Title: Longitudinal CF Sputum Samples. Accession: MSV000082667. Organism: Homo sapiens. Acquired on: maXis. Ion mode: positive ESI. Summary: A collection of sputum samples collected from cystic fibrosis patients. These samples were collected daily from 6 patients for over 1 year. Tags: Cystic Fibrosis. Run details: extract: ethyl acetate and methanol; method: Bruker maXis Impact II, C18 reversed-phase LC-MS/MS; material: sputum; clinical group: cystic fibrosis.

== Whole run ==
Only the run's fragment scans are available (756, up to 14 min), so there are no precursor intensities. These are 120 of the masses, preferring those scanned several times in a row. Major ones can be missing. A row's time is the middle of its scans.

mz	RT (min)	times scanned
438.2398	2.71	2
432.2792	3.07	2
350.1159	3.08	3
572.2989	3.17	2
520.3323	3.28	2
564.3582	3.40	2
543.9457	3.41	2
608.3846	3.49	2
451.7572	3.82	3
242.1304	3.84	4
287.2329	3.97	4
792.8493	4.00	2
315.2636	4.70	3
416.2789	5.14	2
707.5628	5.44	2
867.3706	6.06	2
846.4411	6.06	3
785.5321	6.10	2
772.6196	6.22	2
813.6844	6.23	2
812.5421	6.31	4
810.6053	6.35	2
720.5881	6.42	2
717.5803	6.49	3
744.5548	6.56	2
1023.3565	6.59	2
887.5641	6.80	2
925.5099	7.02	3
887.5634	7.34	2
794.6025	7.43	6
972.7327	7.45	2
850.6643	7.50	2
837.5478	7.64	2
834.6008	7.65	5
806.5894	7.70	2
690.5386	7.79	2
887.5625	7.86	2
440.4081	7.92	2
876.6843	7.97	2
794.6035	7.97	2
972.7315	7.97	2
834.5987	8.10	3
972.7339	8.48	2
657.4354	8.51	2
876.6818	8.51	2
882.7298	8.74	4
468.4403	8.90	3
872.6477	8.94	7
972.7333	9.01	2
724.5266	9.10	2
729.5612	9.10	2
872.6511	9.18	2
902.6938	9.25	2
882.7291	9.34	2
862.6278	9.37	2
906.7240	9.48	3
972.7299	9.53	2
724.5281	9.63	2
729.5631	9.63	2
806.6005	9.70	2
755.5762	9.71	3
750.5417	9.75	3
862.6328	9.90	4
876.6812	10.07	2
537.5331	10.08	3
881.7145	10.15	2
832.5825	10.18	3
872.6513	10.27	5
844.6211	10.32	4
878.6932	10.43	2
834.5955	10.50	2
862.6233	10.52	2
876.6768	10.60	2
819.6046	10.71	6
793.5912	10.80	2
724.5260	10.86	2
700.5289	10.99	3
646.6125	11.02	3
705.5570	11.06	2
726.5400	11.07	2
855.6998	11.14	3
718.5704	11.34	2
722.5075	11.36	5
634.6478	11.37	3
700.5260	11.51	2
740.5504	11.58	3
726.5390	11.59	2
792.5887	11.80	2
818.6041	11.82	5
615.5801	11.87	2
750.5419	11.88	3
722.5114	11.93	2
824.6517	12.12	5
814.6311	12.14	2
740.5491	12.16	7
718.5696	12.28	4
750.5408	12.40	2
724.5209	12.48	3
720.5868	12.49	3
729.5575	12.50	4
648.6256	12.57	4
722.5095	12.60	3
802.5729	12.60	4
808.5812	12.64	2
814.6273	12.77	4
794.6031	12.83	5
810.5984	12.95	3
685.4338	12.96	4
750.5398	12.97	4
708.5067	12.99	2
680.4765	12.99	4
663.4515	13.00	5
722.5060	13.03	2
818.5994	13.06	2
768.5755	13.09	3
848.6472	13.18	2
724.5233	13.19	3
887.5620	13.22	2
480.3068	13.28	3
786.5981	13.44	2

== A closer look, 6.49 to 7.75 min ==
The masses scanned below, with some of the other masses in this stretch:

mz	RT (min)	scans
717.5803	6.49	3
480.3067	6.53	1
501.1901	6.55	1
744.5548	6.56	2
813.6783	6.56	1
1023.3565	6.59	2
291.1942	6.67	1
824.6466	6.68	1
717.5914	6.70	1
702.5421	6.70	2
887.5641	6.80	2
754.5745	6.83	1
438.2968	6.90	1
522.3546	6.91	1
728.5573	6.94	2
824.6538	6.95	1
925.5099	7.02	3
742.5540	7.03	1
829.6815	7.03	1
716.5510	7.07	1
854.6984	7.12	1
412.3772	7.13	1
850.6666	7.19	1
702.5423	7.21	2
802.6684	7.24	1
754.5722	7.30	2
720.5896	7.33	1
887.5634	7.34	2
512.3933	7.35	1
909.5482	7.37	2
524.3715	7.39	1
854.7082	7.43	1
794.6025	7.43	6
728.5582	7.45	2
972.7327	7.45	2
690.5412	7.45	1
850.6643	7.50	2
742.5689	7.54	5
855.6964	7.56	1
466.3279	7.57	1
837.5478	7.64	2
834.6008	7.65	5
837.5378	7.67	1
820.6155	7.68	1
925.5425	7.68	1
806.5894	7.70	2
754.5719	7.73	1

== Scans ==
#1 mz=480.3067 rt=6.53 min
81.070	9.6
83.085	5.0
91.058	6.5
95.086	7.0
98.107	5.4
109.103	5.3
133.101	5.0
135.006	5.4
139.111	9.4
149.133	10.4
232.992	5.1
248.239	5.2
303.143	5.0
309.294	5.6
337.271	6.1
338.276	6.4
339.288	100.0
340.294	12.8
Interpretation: Level 3: LPE 18:1 | C23H46NO7P | [M+H]+.
Fragment ions: 81.070 C6H9+; 83.085 C6H11+; 95.086 C7H11+; 133.101 C10H13+; 139.111 C9H15O+; 149.133 C11H17+; 248.239 C17H30N+; 337.271 C21H37O3+; 339.288 C21H39O3+ (C2H8NO4P lost)

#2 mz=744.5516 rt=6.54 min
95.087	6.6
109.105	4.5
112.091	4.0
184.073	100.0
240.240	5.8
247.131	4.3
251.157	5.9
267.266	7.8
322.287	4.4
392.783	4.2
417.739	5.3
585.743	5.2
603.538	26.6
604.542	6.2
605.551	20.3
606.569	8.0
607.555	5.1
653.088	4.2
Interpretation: Composition C41H79NO8P+; not identified further. Likely class: Glycerophospholipids.
Fragment ions: 247.131 C15H19O3+; 267.266 C18H35O+; 603.538 C39H71O4+ (C2H8NO4P lost); 605.551 C39H73O4+ (C2H6NO4P lost)

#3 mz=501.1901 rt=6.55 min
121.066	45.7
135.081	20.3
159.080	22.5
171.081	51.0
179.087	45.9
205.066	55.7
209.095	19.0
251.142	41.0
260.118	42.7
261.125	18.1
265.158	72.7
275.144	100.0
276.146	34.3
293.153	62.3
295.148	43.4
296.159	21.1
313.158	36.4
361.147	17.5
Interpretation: [M+H]+, C25H31F3O5S, CCC(=O)OC1(C(=O)SCF)C(C)CC2C3CC(F)C4=CC(=O)C=CC4(C)C3(F)C(O)CC21C, Fluticasone propionate [level 2]. Class: Lipids and lipid-like molecules / Steroids and steroid derivatives.
Fragment ions: 121.066 C5H10FO2+

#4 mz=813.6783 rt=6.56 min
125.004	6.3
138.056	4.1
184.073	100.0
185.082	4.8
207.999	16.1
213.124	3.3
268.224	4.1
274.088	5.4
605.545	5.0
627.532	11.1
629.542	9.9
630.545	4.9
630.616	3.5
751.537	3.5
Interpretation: SM 42:2;O2, C47H93N2O6P, [M+H]+; sphingomyelin by its class-specific fragments. Only the total of carbons and double bonds is known.
Fragment ions: 138.056 C7H8NO2+; 207.999 C5H7NO6P+

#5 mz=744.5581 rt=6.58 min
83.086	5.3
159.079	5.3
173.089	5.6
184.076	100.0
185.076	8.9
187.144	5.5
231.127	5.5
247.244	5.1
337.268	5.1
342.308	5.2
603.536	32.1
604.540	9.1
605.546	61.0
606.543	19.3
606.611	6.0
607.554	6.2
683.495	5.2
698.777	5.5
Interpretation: Composition C41H79NO8P+; not identified further. Likely class: Glycerophospholipids. A better scan would help confirm this.
Fragment ions: 83.086 C6H11+; 159.079 C11H11O+; 603.536 C39H71O4+ (C2H8NO4P lost); 606.543 C38H72NO4+ (C3H7O4P lost); 683.495 C39H72O7P+ (C2H7NO lost)

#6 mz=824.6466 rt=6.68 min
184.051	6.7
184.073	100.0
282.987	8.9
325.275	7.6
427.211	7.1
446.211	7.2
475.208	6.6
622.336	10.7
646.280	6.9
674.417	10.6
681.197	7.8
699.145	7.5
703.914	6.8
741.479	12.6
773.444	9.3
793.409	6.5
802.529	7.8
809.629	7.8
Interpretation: Lipid: PC O-40:4 (C48H90NO7P, [M+H]+). Sum composition; the individual chains are not resolved.
Fragment ions: 325.275 C20H37O3+

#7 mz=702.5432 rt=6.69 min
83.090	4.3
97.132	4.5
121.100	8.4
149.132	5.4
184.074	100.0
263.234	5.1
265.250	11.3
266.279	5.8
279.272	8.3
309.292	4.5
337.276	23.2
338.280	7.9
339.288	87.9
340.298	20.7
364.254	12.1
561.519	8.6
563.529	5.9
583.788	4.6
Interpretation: Composition C39H77NO7P+; not identified further. Likely class: Glycerophospholipids.
Fragment ions: 121.100 C9H13+; 149.132 C11H17+; 265.250 C18H33O+; 339.288 C21H39O3+; 340.298 C24H38N+; 561.519 C37H69O3+ (C2H8NO4P lost)

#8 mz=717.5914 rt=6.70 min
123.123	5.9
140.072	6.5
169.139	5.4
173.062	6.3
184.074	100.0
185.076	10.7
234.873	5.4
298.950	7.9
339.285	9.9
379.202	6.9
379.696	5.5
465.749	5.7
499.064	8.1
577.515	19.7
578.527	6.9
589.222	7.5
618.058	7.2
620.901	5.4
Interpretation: SM 35:1;O2, C40H81N2O6P, [M+H]+; sphingomyelin by its class-specific fragments.
Fragment ions: 140.072 C7H10NO2+; 339.285 C21H39O3+; 578.527 C33H73NO4P+ (C7H9NO2 lost)

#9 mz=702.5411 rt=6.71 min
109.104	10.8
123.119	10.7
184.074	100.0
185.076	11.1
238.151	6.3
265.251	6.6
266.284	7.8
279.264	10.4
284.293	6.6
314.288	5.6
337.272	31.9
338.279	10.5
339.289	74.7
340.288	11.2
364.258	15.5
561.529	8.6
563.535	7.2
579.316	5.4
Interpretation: Composition C39H77NO7P+; not identified further. Likely class: Glycerophospholipids.
Fragment ions: 265.251 C18H33O+; 266.284 C18H36N+; 284.293 C18H38NO+; 337.272 C21H37O3+; 338.279 C17H41NO3P+; 339.289 C21H39O3+; 364.258 C18H39NO4P+

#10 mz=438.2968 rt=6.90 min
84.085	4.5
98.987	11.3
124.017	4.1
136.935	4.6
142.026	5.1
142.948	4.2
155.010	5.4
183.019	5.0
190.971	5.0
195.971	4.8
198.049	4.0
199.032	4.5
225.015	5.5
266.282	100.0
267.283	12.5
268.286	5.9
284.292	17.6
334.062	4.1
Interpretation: Ion C21H45NO6P+, likely [M+H]+ of C21H44NO6P; structure open. Likely class: Glycerophospholipids.
Fragment ions: 142.026 C2H9NO4P+; 155.010 C3H8O5P+; 183.019 C8H8O3P+; 266.282 C18H36N+ (C3H9O6P lost); 284.292 C18H38NO+ (C3H7O5P lost)

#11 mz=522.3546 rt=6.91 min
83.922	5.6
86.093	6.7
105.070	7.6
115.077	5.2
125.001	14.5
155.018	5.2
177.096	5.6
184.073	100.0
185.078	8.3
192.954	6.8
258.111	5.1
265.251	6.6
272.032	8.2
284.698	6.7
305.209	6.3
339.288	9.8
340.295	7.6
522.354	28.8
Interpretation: Composition C26H53NO7P+; not identified further. Likely class: Glycerophospholipids.
Fragment ions: 105.070 C8H9+; 125.001 C2H6O4P+; 265.251 C18H33O+; 339.288 C21H39O3+ (C5H14NO4P lost); 522.354 precursor

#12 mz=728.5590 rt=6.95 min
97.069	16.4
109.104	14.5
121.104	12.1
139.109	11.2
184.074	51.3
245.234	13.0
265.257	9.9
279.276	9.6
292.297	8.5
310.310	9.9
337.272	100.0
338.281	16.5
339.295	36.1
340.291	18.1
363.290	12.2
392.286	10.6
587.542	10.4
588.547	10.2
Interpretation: Composition C41H79NO7P+; not identified further. Likely class: Glycerophospholipids.
Fragment ions: 292.297 C20H38N+; 310.310 C20H40NO+; 337.272 C21H37O3+; 363.290 C23H39O3+; 587.542 C39H71O3+ (C2H8NO4P lost); 588.547 C35H75NO3P+ (C6H4O4 lost)

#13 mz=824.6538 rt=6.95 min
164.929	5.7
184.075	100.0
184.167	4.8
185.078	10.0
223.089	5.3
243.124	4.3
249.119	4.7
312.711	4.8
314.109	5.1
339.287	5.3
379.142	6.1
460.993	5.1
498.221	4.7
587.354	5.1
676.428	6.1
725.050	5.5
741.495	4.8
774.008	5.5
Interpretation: Level 3: PC O-40:4 | C48H90NO7P | [M+H]+.
Fragment ions: 184.167 C11H22NO+; 339.287 C21H39O3+

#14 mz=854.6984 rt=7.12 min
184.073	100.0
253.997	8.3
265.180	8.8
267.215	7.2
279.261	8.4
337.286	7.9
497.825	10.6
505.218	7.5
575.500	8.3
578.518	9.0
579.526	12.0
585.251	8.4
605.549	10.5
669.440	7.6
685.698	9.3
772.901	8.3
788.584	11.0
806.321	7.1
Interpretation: Lipid: PC O-42:3 (C50H96NO7P, [M+H]+). Sum composition; the individual chains are not resolved.
Fragment ions: 265.180 C16H25O3+; 575.500 C37H67O4+; 605.549 C39H73O4+

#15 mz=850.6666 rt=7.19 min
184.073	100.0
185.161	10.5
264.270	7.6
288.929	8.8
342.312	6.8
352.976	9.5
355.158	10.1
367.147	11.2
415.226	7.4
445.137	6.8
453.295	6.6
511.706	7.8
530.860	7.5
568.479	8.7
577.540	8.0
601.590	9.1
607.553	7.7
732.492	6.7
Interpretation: ether phosphatidylcholine; PC O-42:5; C50H92NO7P; [M+H]+.
Fragment ions: 264.270 C18H34N+; 568.479 C34H67NO3P+; 601.590 C41H77O2+

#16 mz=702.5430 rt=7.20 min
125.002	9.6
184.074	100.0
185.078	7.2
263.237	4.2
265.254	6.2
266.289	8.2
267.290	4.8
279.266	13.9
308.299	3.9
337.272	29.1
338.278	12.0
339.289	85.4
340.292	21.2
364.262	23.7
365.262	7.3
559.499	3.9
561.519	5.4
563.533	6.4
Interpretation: Composition C39H77NO7P+; not identified further. Likely class: Glycerophospholipids.
Fragment ions: 263.237 C18H31O+; 265.254 C18H33O+; 279.266 C19H35O+; 337.272 C21H37O3+; 339.289 C21H39O3+; 561.519 C37H69O3+ (C2H8NO4P lost)

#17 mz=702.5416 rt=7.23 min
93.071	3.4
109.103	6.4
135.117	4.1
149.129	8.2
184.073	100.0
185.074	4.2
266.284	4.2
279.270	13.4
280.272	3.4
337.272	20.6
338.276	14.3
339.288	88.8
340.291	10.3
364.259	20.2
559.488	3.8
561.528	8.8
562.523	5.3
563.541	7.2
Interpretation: Composition C39H77NO7P+; not identified further. Likely class: Glycerophospholipids.
Fragment ions: 135.117 C10H15+; 266.284 C18H36N+; 279.270 C19H35O+; 337.272 C21H37O3+; 339.288 C21H39O3+; 364.259 C18H39NO4P+; 563.541 C37H71O3+ (C2H6NO4P lost)

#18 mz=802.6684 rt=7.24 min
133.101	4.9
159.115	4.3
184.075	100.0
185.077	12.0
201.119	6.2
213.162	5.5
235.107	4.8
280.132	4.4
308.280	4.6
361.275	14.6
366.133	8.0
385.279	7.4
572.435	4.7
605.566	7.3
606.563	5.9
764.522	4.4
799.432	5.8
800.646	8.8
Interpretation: Tentatively the lipid PC O-38:1 (C46H92NO7P, [M+H]+).
Fragment ions: 133.101 C10H13+; 159.115 C12H15+; 213.162 C16H21+; 235.107 C10H20O4P+

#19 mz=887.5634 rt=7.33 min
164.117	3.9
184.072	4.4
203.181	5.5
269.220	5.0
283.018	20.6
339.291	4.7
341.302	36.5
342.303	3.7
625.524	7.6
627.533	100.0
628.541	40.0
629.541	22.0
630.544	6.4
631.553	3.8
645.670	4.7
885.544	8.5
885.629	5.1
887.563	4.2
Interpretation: Ion C47H84O13P+, likely [M+H]+ of C47H83O13P; structure open. Likely class: Glycerophospholipids.
Fragment ions: 339.291 C21H39O3+; 341.302 C21H41O3+; 627.533 C41H71O4+; 887.563 precursor

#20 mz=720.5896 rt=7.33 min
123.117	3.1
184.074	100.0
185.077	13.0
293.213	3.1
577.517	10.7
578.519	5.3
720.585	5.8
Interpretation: Lipid: PC O-32:0 (C40H82NO7P, [M+H]+).
Fragment ions: 577.517 C37H69O4+; 720.585 precursor

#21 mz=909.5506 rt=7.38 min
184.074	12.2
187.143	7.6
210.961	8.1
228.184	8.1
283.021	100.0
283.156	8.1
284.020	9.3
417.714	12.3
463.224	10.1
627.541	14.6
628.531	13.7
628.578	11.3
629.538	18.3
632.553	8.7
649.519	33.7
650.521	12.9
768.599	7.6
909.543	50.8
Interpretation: Appears at about the same time as scan 19, and the two masses fit one molecule, C47H83O13P, as [M+H]+ there and [M+Na]+ here. Tentatively the lipid PI 38:4 (C47H83O13P, [M+Na]+). A better scan would help confirm this.
Fragment ions: 210.961 C2H5NaO8P+

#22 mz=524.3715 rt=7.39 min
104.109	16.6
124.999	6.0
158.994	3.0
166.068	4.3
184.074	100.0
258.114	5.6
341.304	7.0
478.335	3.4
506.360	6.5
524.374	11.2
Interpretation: Tentative: LPC 18:0 (C26H54NO7P, [M+H]+). Compound class: lysophosphatidylcholine.
Fragment ions: 124.999 C2H6O4P+; 341.304 C21H41O3+ (C5H14NO4P lost); 506.360 C26H53NO6P+ (H2O lost); 524.374 precursor

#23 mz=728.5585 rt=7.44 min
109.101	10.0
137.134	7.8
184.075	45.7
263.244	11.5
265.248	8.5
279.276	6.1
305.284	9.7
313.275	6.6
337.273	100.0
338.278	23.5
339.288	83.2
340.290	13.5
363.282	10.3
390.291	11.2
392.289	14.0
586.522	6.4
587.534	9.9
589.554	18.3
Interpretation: Composition C41H79NO7P+; not identified further.
Fragment ions: 109.101 C8H13+; 137.134 C10H17+; 305.284 C21H37O+; 337.273 C21H37O3+; 339.288 C21H39O3+; 392.289 C20H43NO4P+; 587.534 C39H71O3+ (C2H8NO4P lost); 589.554 C39H73O3+ (C2H6NO4P lost)

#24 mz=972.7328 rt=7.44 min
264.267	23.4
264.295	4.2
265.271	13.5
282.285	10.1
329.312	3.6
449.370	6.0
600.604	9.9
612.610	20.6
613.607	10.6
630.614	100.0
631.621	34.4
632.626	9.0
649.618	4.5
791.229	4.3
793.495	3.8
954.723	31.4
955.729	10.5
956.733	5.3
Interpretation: Ion C54H102NO13+, likely [M+H]+ of C54H101NO13; structure open. Likely class: Sphingolipids.
Fragment ions: 264.267 C18H34N+; 600.604 C41H78NO+; 612.610 C42H78NO+; 613.607 C39H81O4+; 630.614 C42H80NO2+; 954.723 C54H100NO12+ (H2O lost)

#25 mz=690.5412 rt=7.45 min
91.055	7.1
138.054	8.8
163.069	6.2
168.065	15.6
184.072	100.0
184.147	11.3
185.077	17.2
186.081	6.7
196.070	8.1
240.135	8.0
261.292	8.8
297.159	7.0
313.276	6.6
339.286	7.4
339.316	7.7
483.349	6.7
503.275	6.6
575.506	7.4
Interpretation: [M+H]+ of PC O-30:1, C38H76NO7P (rule-based lipid annotation).
Fragment ions: 91.055 C7H7+; 138.054 C7H8NO2+; 168.065 C8H10NO3+; 240.135 C9H23NO4P+; 297.159 C16H26O3P+; 339.286 C21H39O3+; 575.506 C37H67O4+

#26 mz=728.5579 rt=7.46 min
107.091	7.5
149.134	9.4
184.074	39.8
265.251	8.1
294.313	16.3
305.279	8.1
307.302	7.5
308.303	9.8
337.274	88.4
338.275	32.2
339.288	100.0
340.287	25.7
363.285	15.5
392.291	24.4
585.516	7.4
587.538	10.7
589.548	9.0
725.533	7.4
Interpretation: Composition C41H79NO7P+; not identified further.
Fragment ions: 265.251 C18H33O+; 294.313 C20H40N+; 337.274 C21H37O3+; 339.288 C21H39O3+; 587.538 C39H71O3+ (C2H8NO4P lost)

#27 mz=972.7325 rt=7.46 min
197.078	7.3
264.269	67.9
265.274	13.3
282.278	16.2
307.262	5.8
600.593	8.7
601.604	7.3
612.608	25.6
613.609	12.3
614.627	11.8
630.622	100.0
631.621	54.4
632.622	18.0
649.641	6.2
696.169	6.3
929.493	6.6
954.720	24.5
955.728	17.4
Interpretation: Ion C54H102NO13+, likely [M+H]+ of C54H101NO13; structure open.
Fragment ions: 264.269 C18H34N+; 282.278 C18H36NO+; 307.262 C20H35O2+; 600.593 C37H78NO4+; 612.608 C42H78NO+; 614.627 C42H80NO+; 630.622 C42H80NO2+; 954.720 C54H100NO12+ (H2O lost)

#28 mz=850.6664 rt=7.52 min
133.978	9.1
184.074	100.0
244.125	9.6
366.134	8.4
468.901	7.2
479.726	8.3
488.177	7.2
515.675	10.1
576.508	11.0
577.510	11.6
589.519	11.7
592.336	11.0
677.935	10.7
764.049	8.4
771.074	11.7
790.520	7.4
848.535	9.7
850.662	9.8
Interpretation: [M+H]+ of PC O-42:5, C50H92NO7P (rule-based lipid annotation).
Fragment ions: 576.508 C33H71NO4P+; 589.519 C38H69O4+; 850.662 precursor

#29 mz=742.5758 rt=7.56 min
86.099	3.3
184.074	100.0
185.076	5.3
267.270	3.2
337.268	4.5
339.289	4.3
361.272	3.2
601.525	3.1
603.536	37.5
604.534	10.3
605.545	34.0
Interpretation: Level 3: PC O-34:3 | C42H80NO7P | [M+H]+. Sum composition; the individual chains are not resolved.
Fragment ions: 339.289 C21H39O3+; 603.536 C39H71O4+ (C3H10NO3P lost)

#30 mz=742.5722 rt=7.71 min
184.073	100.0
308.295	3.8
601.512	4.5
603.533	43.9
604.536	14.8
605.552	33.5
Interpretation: Lipid: PC O-34:3 (C42H80NO7P, [M+H]+).
Fragment ions: 603.533 C39H71O4+ (C3H10NO3P lost); 605.552 C39H73O4+ (C3H8NO3P lost)

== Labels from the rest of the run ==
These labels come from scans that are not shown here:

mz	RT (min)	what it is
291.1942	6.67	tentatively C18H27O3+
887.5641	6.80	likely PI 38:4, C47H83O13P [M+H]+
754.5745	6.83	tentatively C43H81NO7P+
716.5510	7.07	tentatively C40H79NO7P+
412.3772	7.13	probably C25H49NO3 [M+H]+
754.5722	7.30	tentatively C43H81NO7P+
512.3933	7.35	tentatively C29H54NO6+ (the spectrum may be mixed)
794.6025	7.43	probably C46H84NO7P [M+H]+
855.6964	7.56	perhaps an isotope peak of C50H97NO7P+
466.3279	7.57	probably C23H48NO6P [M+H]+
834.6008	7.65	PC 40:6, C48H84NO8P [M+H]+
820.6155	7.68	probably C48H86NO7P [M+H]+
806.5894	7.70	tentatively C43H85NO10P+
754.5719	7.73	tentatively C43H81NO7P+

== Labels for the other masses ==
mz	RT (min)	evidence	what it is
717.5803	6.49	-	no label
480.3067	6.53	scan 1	LPE 18:1, C23H46NO7P [M+H]+
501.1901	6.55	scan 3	putatively Fluticasone propionate, C25H31F3O5S [M+H]+
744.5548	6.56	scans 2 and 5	C41H79NO8P+
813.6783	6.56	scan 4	SM 42:2;O2, C47H93N2O6P [M+H]+
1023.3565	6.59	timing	probably [2M+Na]+ of the molecule that gives 501.1901 (putatively Fluticasone propionate)
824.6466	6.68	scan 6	PC O-40:4, C48H90NO7P [M+H]+
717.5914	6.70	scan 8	SM 35:1;O2, C40H81N2O6P [M+H]+
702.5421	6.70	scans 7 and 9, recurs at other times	C39H77NO7P+ (perhaps background, or a peak's tail)
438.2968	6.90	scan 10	probably C21H44NO6P [M+H]+
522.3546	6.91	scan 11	C26H53NO7P+
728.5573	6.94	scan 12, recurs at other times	C41H79NO7P+ (perhaps background, or a peak's tail)
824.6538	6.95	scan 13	PC O-40:4, C48H90NO7P [M+H]+
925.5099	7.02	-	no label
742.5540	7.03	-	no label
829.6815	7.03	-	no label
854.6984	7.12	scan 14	PC O-42:3, C50H96NO7P [M+H]+
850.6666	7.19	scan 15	PC O-42:5, C50H92NO7P [M+H]+
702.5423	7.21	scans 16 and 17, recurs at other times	C39H77NO7P+ (perhaps background, or a peak's tail)
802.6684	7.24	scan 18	tentatively PC O-38:1, C46H92NO7P [M+H]+
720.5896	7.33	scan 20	PC O-32:0, C40H82NO7P [M+H]+
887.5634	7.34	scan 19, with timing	probably [M+H]+ of the molecule that gives 909.5482 (tentatively PI 38:4)
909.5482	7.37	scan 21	tentatively PI 38:4, C47H83O13P [M+Na]+
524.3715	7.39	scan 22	tentatively LPC 18:0 or an isomer, C26H54NO7P [M+H]+
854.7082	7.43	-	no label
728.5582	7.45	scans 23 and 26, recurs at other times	C41H79NO7P+ (perhaps background, or a peak's tail)
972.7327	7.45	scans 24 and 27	probably C54H101NO13 [M+H]+
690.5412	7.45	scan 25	PC O-30:1, C38H76NO7P [M+H]+
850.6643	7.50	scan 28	PC O-42:5, C50H92NO7P [M+H]+
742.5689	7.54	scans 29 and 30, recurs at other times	PC O-34:3, C42H80NO7P [M+H]+ (perhaps background, or a peak's tail)
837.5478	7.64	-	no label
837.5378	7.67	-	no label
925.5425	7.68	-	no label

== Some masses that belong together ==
- At 6.55 min, 2 masses probably come from one molecule, putatively Fluticasone propionate (C25H31F3O5S): 501.1901 [M+H]+ and 1023.3565 [2M+Na]+.
- At 7.37 min, 2 masses probably come from one molecule, tentatively PI 38:4 (C47H83O13P): 909.5482 [M+Na]+ and 887.5634 [M+H]+.